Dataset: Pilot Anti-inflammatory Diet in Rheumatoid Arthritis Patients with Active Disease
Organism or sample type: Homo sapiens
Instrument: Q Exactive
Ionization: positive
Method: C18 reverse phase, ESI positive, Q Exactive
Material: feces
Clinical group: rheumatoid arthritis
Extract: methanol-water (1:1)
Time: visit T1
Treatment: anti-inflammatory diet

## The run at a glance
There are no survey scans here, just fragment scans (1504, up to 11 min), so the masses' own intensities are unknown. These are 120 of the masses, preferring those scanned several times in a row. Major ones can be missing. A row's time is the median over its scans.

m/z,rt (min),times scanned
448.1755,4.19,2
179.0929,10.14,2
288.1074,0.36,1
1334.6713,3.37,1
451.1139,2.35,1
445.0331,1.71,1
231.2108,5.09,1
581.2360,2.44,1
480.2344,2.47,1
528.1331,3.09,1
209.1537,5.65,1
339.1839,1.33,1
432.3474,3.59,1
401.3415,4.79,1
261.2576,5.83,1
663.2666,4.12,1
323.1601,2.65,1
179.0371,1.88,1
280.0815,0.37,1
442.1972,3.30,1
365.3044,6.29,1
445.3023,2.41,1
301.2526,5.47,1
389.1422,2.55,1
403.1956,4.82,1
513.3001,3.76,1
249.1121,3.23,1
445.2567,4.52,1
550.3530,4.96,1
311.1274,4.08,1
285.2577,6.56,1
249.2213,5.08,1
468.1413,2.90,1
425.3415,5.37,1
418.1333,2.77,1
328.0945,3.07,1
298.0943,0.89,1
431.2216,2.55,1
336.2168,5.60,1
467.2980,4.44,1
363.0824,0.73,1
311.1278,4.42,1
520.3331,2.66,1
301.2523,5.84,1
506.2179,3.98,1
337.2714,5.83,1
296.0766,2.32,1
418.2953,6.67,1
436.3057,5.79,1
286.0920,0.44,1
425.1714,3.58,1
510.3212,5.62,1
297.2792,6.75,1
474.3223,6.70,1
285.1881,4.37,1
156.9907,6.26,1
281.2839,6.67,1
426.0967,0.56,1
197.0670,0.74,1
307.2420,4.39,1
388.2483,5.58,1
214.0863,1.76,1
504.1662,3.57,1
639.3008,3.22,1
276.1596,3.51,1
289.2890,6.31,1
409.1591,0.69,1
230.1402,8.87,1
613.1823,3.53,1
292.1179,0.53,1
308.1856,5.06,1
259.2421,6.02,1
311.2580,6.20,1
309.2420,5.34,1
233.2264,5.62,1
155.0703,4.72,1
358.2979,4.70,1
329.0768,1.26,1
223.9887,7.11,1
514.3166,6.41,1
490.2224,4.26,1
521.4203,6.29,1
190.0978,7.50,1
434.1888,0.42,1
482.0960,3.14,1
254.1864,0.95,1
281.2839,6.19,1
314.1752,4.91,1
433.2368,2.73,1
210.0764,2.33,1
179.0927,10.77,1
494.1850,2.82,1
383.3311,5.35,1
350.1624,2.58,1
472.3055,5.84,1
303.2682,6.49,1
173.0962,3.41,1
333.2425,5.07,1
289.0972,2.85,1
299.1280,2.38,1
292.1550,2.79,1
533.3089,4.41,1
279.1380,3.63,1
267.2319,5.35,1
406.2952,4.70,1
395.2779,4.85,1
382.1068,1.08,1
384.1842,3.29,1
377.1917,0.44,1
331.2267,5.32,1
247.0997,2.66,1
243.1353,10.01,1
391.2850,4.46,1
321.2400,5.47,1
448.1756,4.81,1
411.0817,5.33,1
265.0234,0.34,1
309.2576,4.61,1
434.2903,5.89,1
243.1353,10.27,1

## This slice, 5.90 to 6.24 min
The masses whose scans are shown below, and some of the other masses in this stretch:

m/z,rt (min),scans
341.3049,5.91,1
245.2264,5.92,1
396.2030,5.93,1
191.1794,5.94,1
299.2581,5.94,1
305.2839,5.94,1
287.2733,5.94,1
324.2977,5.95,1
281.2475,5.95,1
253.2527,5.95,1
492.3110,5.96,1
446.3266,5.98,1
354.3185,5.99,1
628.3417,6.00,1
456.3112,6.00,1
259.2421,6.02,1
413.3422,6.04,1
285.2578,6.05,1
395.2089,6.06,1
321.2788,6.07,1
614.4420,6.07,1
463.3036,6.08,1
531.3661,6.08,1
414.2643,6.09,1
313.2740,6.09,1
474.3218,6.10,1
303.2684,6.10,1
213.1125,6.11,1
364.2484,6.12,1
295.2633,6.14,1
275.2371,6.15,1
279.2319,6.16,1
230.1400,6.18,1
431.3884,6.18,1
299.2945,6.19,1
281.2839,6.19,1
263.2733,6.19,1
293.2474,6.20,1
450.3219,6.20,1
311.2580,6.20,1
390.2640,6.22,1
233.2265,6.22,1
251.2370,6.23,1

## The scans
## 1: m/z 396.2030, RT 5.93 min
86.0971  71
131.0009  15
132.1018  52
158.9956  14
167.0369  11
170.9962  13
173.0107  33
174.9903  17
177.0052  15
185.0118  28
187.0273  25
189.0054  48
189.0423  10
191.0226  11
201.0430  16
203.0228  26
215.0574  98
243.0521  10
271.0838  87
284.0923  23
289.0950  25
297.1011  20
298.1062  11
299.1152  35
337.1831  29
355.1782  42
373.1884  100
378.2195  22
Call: Reads as metal adduct ion. Estimated probability 0.60.

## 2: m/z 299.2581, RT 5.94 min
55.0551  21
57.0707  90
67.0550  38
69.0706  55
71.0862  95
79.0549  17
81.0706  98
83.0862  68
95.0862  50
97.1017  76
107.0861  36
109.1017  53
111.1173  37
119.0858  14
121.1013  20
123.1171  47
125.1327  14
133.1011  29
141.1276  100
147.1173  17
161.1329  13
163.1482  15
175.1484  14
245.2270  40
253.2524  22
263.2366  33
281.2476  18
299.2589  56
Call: Ion C18H35O3+, likely [M+H]+ of C18H34O3; structure open. Estimated probability 0.83. Likely class: Fatty Acyls.
Peak assignments: 55.0551 C4H7+ | 57.0707 C4H9+ | 67.0550 C5H7+ | 69.0706 C5H9+ | 71.0862 C5H11+ | 79.0549 C6H7+ | 81.0706 C6H9+ | 83.0862 C6H11+ | 95.0862 C7H11+ | 97.1017 C7H13+ | 107.0861 C8H11+ | 109.1017 C8H13+ | 111.1173 C8H15+ | 119.0858 C9H11+ | 121.1013 C9H13+ | 123.1171 C9H15+ | 125.1327 C9H17+ | 133.1011 C10H13+ | 141.1276 C9H17O+ | 147.1173 C11H15+ | 161.1329 C12H17+ | 163.1482 C12H19+ | 245.2270 C18H29+ | 253.2524 C17H33O+ | 263.2366 C18H31O+ | 281.2476 C18H33O2+ | 299.2589 C18H35O3+ precursor

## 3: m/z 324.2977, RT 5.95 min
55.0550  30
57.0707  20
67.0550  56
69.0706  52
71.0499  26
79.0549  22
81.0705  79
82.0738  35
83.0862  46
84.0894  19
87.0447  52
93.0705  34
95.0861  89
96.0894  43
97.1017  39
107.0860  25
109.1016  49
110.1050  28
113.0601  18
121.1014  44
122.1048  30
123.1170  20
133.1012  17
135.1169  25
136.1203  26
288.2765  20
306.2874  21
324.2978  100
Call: Composition C21H39O2+; not identified further. The selected precursor is its M+1 isotope peak. Estimated probability 0.93.

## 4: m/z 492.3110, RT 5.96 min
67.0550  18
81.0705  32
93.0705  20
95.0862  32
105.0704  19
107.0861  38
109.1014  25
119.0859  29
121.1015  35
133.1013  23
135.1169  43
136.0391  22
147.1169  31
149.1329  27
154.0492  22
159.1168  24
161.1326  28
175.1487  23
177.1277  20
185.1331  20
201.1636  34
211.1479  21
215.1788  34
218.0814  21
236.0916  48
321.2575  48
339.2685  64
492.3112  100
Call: Ion C31H42NO4+, likely [M+H-2H2O]+ of C31H45NO6; structure open. Estimated probability 0.86. Likely class: Steroids and steroid derivatives.
Peak assignments: 67.0550 C5H7+ | 81.0705 C6H9+ | 93.0705 C7H9+ | 95.0862 C7H11+ | 105.0704 C8H9+ | 107.0861 C8H11+ | 109.1014 C8H13+ | 119.0859 C9H11+ | 121.1015 C9H13+ | 133.1013 C10H13+ | 135.1169 C10H15+ | 136.0391 C7H6NO2+ | 147.1169 C11H15+ | 149.1329 C11H17+ | 159.1168 C12H15+ | 161.1326 C12H17+ | 175.1487 C13H19+ | 177.1277 C12H17O+ | 185.1331 C14H17+ | 201.1636 C15H21+ | 211.1479 C16H19+ | 218.0814 C12H12NO3+ | 236.0916 C12H14NO4+ | 321.2575 C24H33+ | 339.2685 C24H35O+ | 492.3112 C31H42NO4+ precursor
Possible structures for C31H45NO6 [M+H-2H2O]+ (probability): CC(CCC(=O)Nc1ccc(O)c(C(=O)O)c1)C1CCC2C3CCC4CC(O)CCC4(C)C3CC(O)C12C (in silico) 12% | CC(CCC(=O)Nc1ccc(O)c(C(=O)O)c1)C1CCC2C3C(O)CC4CC(O)CCC4(C)C3CCC12C 5% | not listed 83%

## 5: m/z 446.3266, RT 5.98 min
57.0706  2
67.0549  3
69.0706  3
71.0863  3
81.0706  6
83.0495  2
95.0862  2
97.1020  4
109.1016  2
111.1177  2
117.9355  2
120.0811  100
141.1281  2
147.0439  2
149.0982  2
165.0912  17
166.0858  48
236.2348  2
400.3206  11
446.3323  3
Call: Composition C27H44NO4+; not identified further. Estimated probability 1.00. Likely class: Carboxylic acids and derivatives.
Peak assignments: 81.0706 C6H9+ | 120.0811 C8H10N+ | 165.0912 C10H13O2+ | 166.0858 C9H12NO2+ | 400.3206 C26H42NO2+ | 446.3323 C27H44NO4+ precursor

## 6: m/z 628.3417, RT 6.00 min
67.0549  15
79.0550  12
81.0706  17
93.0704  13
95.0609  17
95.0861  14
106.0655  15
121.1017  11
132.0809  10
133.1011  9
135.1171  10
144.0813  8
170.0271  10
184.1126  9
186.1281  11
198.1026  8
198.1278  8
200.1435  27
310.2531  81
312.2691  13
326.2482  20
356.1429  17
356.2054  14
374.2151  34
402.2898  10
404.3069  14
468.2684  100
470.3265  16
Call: Low-mass fragments fit 144.0813 C10H10N+, 135.1171 C10H15+, 133.1011 C10H13+, 132.0809 C9H10N+, 121.1017 C9H13+, 106.0655 C7H8N+, 95.0861 C7H11+, 95.0609 C5H7N2+, 93.0704 C7H9+. No confident formula. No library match.

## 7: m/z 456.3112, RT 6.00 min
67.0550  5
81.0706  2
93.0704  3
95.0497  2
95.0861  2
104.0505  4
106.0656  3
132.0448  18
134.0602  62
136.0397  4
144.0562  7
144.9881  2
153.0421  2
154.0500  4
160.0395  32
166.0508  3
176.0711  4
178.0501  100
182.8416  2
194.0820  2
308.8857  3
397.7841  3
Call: Composition C28H42NO4+; not identified further. Estimated probability 0.91.
Peak assignments: 67.0550 C5H7+ | 104.0505 C7H6N+ | 132.0448 C8H6NO+ | 134.0602 C8H8NO+ | 160.0395 C9H6NO2+ | 176.0711 C10H10NO2+ | 178.0501 C9H8NO3+

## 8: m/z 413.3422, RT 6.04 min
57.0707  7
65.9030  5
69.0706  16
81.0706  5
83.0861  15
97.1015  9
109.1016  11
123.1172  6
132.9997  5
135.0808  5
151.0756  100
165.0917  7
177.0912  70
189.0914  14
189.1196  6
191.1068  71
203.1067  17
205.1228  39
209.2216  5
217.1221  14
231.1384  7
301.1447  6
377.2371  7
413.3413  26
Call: [M+H]+ of C28H44O2; a weak lead is CC(C)=CCCC(C)CCCC(C)=CCCC1(C)CCc2cc(O)c(C)c(C)c2O1 or something close to it. Estimated probability 0.52. Likely class: Prenol lipids.
Peak assignments: 57.0707 C4H9+ | 69.0706 C5H9+ | 81.0706 C6H9+ | 83.0861 C6H11+ | 97.1015 C7H13+ | 109.1016 C8H13+ | 123.1172 C9H15+ | 135.0808 C9H11O+ | 151.0756 C9H11O2+ | 165.0917 C10H13O2+ | 177.0912 C11H13O2+ | 189.0914 C12H13O2+ | 191.1068 C12H15O2+ | 203.1067 C13H15O2+ | 205.1228 C13H17O2+ | 217.1221 C14H17O2+ | 231.1384 C15H19O2+ | 413.3413 C28H45O2+ precursor
Possible structures for C28H44O2 [M+H]+ (probability): CC(C)=CCCC(C)CCCC(C)=CCCC1(C)CCc2cc(O)c(C)c(C)c2O1 31% | CC(=CCCC1(C)CCc2c(C)c(O)cc(C)c2O1)CCC=C(C)CCCC(C)C 20% | C=CC(C(C)CCC=C(C)CCCC(C)C)C1(C)CCc2c(C)c(O)cc(C)c2O1 3% | not listed 46%

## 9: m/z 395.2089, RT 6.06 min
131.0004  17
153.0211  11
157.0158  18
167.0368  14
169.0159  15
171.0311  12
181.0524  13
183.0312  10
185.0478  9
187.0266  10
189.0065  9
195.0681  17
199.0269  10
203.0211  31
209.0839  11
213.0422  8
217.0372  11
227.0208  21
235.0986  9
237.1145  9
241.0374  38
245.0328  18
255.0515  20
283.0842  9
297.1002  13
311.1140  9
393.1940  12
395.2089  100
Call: Reads as metal adduct ion. Estimated probability 0.73.

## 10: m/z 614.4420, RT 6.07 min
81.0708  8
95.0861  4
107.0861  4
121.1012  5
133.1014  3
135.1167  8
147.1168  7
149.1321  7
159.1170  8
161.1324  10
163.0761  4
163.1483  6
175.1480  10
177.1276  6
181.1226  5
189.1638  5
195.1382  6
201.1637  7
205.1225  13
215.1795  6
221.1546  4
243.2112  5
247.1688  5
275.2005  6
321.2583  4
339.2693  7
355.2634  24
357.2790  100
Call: Ion formula probably C37H60NO6+. Estimated probability 0.68.
Peak assignments: 81.0708 C6H9+ | 95.0861 C7H11+ | 121.1012 C9H13+ | 135.1167 C10H15+ | 147.1168 C11H15+ | 149.1321 C11H17+ | 159.1170 C12H15+ | 161.1324 C12H17+ | 163.1483 C12H19+ | 175.1480 C13H19+ | 177.1276 C12H17O+ | 181.1226 C11H17O2+ | 189.1638 C14H21+ | 195.1382 C12H19O2+ | 201.1637 C15H21+ | 205.1225 C13H17O2+ | 215.1795 C16H23+ | 221.1546 C14H21O2+ | 243.2112 C18H27+ | 247.1688 C16H23O2+ | 275.2005 C18H27O2+ | 339.2693 C24H35O+ | 355.2634 C24H35O2+ | 357.2790 C24H37O2+

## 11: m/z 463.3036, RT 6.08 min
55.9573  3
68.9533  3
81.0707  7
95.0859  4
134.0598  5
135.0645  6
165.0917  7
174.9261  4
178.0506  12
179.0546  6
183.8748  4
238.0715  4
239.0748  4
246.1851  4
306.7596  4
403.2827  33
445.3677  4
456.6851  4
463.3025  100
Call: Ion formula probably C25H44NaO6+. This scan alone may not settle the call. Estimated probability 0.69.
Peak assignments: 81.0707 C6H9+ | 95.0859 C7H11+ | 135.0645 C5H11O4+ | 165.0917 C10H13O2+ | 179.0546 C6H11O6+ | 403.2827 C23H40NaO4+ | 463.3025 C25H44NaO6+ precursor
Possible structures for C25H44O6 [M+Na]+ (probability): 2-acetyloxypropyl (Z,12R)-12-acetyloxyoctadec-9-enoate, CCCCCCC(CC=CCCCCCCCC(=O)OCC(C)OC(C)=O)OC(C)=O 16% | not listed 84%

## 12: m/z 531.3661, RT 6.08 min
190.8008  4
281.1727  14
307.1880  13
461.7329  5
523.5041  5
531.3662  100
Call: Composition C30H52NaO6+; not identified further. Estimated probability 0.92.
Peak assignments: 281.1727 C14H26NaO4+ | 307.1880 C16H28NaO4+ | 531.3662 C30H52NaO6+ precursor

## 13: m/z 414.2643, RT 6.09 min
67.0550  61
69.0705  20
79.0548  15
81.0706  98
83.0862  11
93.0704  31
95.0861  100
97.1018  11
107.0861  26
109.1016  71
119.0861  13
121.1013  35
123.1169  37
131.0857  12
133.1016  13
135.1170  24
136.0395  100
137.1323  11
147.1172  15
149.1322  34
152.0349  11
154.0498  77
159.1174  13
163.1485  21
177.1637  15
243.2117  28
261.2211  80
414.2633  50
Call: Ion C25H36NO4+, likely [M+H]+ of C25H35NO4; structure open. Estimated probability 0.99. Likely class: Benzene and substituted derivatives.
Peak assignments: 67.0550 C5H7+ | 69.0705 C5H9+ | 79.0548 C6H7+ | 81.0706 C6H9+ | 83.0862 C6H11+ | 93.0704 C7H9+ | 95.0861 C7H11+ | 97.1018 C7H13+ | 107.0861 C8H11+ | 109.1016 C8H13+ | 119.0861 C9H11+ | 121.1013 C9H13+ | 123.1169 C9H15+ | 131.0857 C10H11+ | 133.1016 C10H13+ | 135.1170 C10H15+ | 136.0395 C7H6NO2+ | 137.1323 C10H17+ | 147.1172 C11H15+ | 149.1322 C11H17+ | 152.0349 C7H6NO3+ | 154.0498 C7H8NO3+ | 159.1174 C12H15+ | 163.1485 C12H19+ | 177.1637 C13H21+ | 243.2117 C18H27+ | 261.2211 C18H29O+ | 414.2633 C25H36NO4+ precursor

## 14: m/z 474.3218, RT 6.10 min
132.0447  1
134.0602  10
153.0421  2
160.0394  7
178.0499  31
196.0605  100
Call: Ion formula probably C28H44NO5+. This ion alone may not settle the call. Estimated probability 0.76.
Peak assignments: 134.0602 C8H8NO+ | 160.0394 C9H6NO2+ | 178.0499 C9H8NO3+ | 196.0605 C9H10NO4+

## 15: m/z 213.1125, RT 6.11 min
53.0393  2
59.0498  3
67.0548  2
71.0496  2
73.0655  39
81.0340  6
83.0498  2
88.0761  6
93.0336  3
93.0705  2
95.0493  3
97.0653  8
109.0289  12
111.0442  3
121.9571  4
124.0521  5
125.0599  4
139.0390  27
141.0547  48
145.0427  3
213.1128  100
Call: Ion C11H17O4+, likely [M+H]+ of C11H16O4; structure open. Estimated probability 0.84.
Peak assignments: 59.0498 C3H7O+ | 67.0548 C5H7+ | 71.0496 C4H7O+ | 73.0655 C4H9O+ | 81.0340 C5H5O+ | 93.0336 C6H5O+ | 93.0705 C7H9+ | 95.0493 C6H7O+ | 97.0653 C6H9O+ | 109.0289 C6H5O2+ | 111.0442 C6H7O2+ | 125.0599 C7H9O2+ | 139.0390 C7H7O3+ | 141.0547 C7H9O3+ | 213.1128 C11H17O4+ precursor

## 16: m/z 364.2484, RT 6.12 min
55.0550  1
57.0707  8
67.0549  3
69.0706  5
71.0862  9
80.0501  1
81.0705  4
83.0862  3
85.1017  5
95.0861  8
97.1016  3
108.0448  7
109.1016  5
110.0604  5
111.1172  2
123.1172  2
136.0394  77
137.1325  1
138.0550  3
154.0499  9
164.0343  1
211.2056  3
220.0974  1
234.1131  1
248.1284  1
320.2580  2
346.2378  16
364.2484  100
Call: Composition C21H34NO4+; not identified further. Estimated probability 1.00. Likely class: Benzene and substituted derivatives.
Peak assignments: 57.0707 C4H9+ | 69.0706 C5H9+ | 71.0862 C5H11+ | 81.0705 C6H9+ | 85.1017 C6H13+ | 95.0861 C7H11+ | 97.1016 C7H13+ | 108.0448 C6H6NO+ | 109.1016 C8H13+ | 110.0604 C6H8NO+ | 136.0394 C7H6NO2+ | 138.0550 C7H8NO2+ | 154.0499 C7H8NO3+ | 211.2056 C14H27O+ | 346.2378 C21H32NO3+ | 364.2484 C21H34NO4+ precursor

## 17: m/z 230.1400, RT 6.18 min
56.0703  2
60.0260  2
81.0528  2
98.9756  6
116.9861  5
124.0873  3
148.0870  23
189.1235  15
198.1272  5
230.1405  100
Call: Ion formula probably C12H16N5+. This ion alone may not settle the call.

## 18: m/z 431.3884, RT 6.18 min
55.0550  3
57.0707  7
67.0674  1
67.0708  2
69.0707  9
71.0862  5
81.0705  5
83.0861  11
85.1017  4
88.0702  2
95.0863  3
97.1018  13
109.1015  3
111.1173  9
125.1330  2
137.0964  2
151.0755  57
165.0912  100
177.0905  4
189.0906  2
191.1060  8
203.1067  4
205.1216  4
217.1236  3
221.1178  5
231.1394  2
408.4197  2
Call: [M+H]+ of C29H50O2; a weak lead is alpha-Tocopherol, Cc1c(C)c2c(c(C)c1O)CCC(C)(CCCC(C)CCCC(C)CCCC(C)C)O2 or something close to it. Estimated probability 0.60. Likely class: Prenol lipids.
Peak assignments: 57.0707 C4H9+ | 69.0707 C5H9+ | 71.0862 C5H11+ | 81.0705 C6H9+ | 83.0861 C6H11+ | 97.1018 C7H13+ | 111.1173 C8H15+ | 151.0755 C9H11O2+ | 165.0912 C10H13O2+

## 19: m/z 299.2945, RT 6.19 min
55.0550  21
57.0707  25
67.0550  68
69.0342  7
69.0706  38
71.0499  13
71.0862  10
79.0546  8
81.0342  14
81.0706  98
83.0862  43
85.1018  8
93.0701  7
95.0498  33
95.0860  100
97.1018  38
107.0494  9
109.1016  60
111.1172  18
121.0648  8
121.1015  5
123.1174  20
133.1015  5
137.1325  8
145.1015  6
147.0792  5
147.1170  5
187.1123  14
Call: Ion C19H39O2+, likely [M+H]+ of C19H38O2; structure open. Estimated probability 0.84.
Peak assignments: 55.0550 C4H7+ | 57.0707 C4H9+ | 67.0550 C5H7+ | 69.0342 C4H5O+ | 69.0706 C5H9+ | 71.0499 C4H7O+ | 71.0862 C5H11+ | 79.0546 C6H7+ | 81.0706 C6H9+ | 83.0862 C6H11+ | 85.1018 C6H13+ | 93.0701 C7H9+ | 95.0860 C7H11+ | 97.1018 C7H13+ | 109.1016 C8H13+ | 111.1172 C8H15+ | 121.1015 C9H13+ | 123.1174 C9H15+ | 137.1325 C10H17+
Possible structures for C19H38O2 [M+H]+ (probability): nonadec-10-ene-1,2-diol, CCCCCCCCC=CCCCCCCCC(O)CO 7% | 10-hydroxynonadecan-2-one, CCCCCCCCCC(O)CCCCCCCC(C)=O 5% | not listed 88%

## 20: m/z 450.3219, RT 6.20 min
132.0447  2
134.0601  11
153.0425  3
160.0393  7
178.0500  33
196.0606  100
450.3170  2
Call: Level 4: C26H44NO5+.
Peak assignments: 134.0601 C8H8NO+ | 160.0393 C9H6NO2+ | 178.0500 C9H8NO3+ | 196.0606 C9H10NO4+ | 450.3170 C26H44NO5+ precursor

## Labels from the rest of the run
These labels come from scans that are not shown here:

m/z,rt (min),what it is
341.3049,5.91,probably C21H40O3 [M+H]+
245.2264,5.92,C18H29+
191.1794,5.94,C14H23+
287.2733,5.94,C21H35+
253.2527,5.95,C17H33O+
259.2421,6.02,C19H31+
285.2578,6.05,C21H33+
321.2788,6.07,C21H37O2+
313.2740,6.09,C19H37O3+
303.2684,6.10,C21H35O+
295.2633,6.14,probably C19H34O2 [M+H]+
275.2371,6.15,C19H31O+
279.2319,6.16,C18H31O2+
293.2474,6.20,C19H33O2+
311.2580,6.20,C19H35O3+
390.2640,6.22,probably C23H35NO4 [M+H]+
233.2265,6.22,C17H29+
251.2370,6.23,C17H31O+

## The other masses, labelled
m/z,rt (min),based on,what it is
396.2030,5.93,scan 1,probably a metal adduct ion
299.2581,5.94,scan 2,probably C18H34O3 [M+H]+
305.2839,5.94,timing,probably [M+H-2H2O]+ of the molecule that gives 341.3049 (C21H40O3)
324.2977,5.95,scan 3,perhaps an isotope peak of C21H39O2+
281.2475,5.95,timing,probably [M+H-H2O]+ of the molecule that gives 299.2581 (C18H34O3)
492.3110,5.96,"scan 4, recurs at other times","probably C31H45NO6 [M+H-2H2O]+ (perhaps background, or a peak's tail)"
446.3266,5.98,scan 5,C27H44NO4+
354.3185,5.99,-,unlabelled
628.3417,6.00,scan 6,unlabelled
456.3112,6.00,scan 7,C28H42NO4+
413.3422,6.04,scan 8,"tentatively CC(C)=CCCC(C)CCCC(C)=CCCC1(C)CCc2cc(O)c(C)c(C)c2O1 or an isomer, C28H44O2 [M+H]+"
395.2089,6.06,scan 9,probably a metal adduct ion
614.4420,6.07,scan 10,tentatively C37H60NO6+
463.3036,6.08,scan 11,tentatively C25H44NaO6+
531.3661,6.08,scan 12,C30H52NaO6+
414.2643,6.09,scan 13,probably C25H35NO4 [M+H]+
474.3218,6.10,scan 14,tentatively C28H44NO5+
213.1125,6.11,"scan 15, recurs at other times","probably C11H16O4 [M+H]+ (perhaps background, or a peak's tail)"
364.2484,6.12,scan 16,C21H34NO4+
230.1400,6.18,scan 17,tentatively C12H16N5+
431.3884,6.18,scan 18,"tentatively alpha-Tocopherol or an isomer, C29H50O2 [M+H]+"
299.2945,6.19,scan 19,probably C19H38O2 [M+H]+
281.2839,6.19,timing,probably [M+H-H2O]+ of the molecule that gives 299.2945 (C19H38O2)
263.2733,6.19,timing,probably [M+H-2H2O]+ of the molecule that gives 299.2945 (C19H38O2)
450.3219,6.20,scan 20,C26H44NO5+

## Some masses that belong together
- At 5.91 min, 2 masses probably come from one molecule, C21H40O3: 341.3049 [M+H]+ and 305.2839 [M+H-2H2O]+.
- At 5.94 min, 2 masses probably come from one molecule, C18H34O3: 299.2581 [M+H]+ and 281.2475 [M+H-H2O]+.
- At 6.19 min, 3 masses probably come from one molecule, C19H38O2: 299.2945 [M+H]+, 281.2839 [M+H-H2O]+ and 263.2733 [M+H-2H2O]+.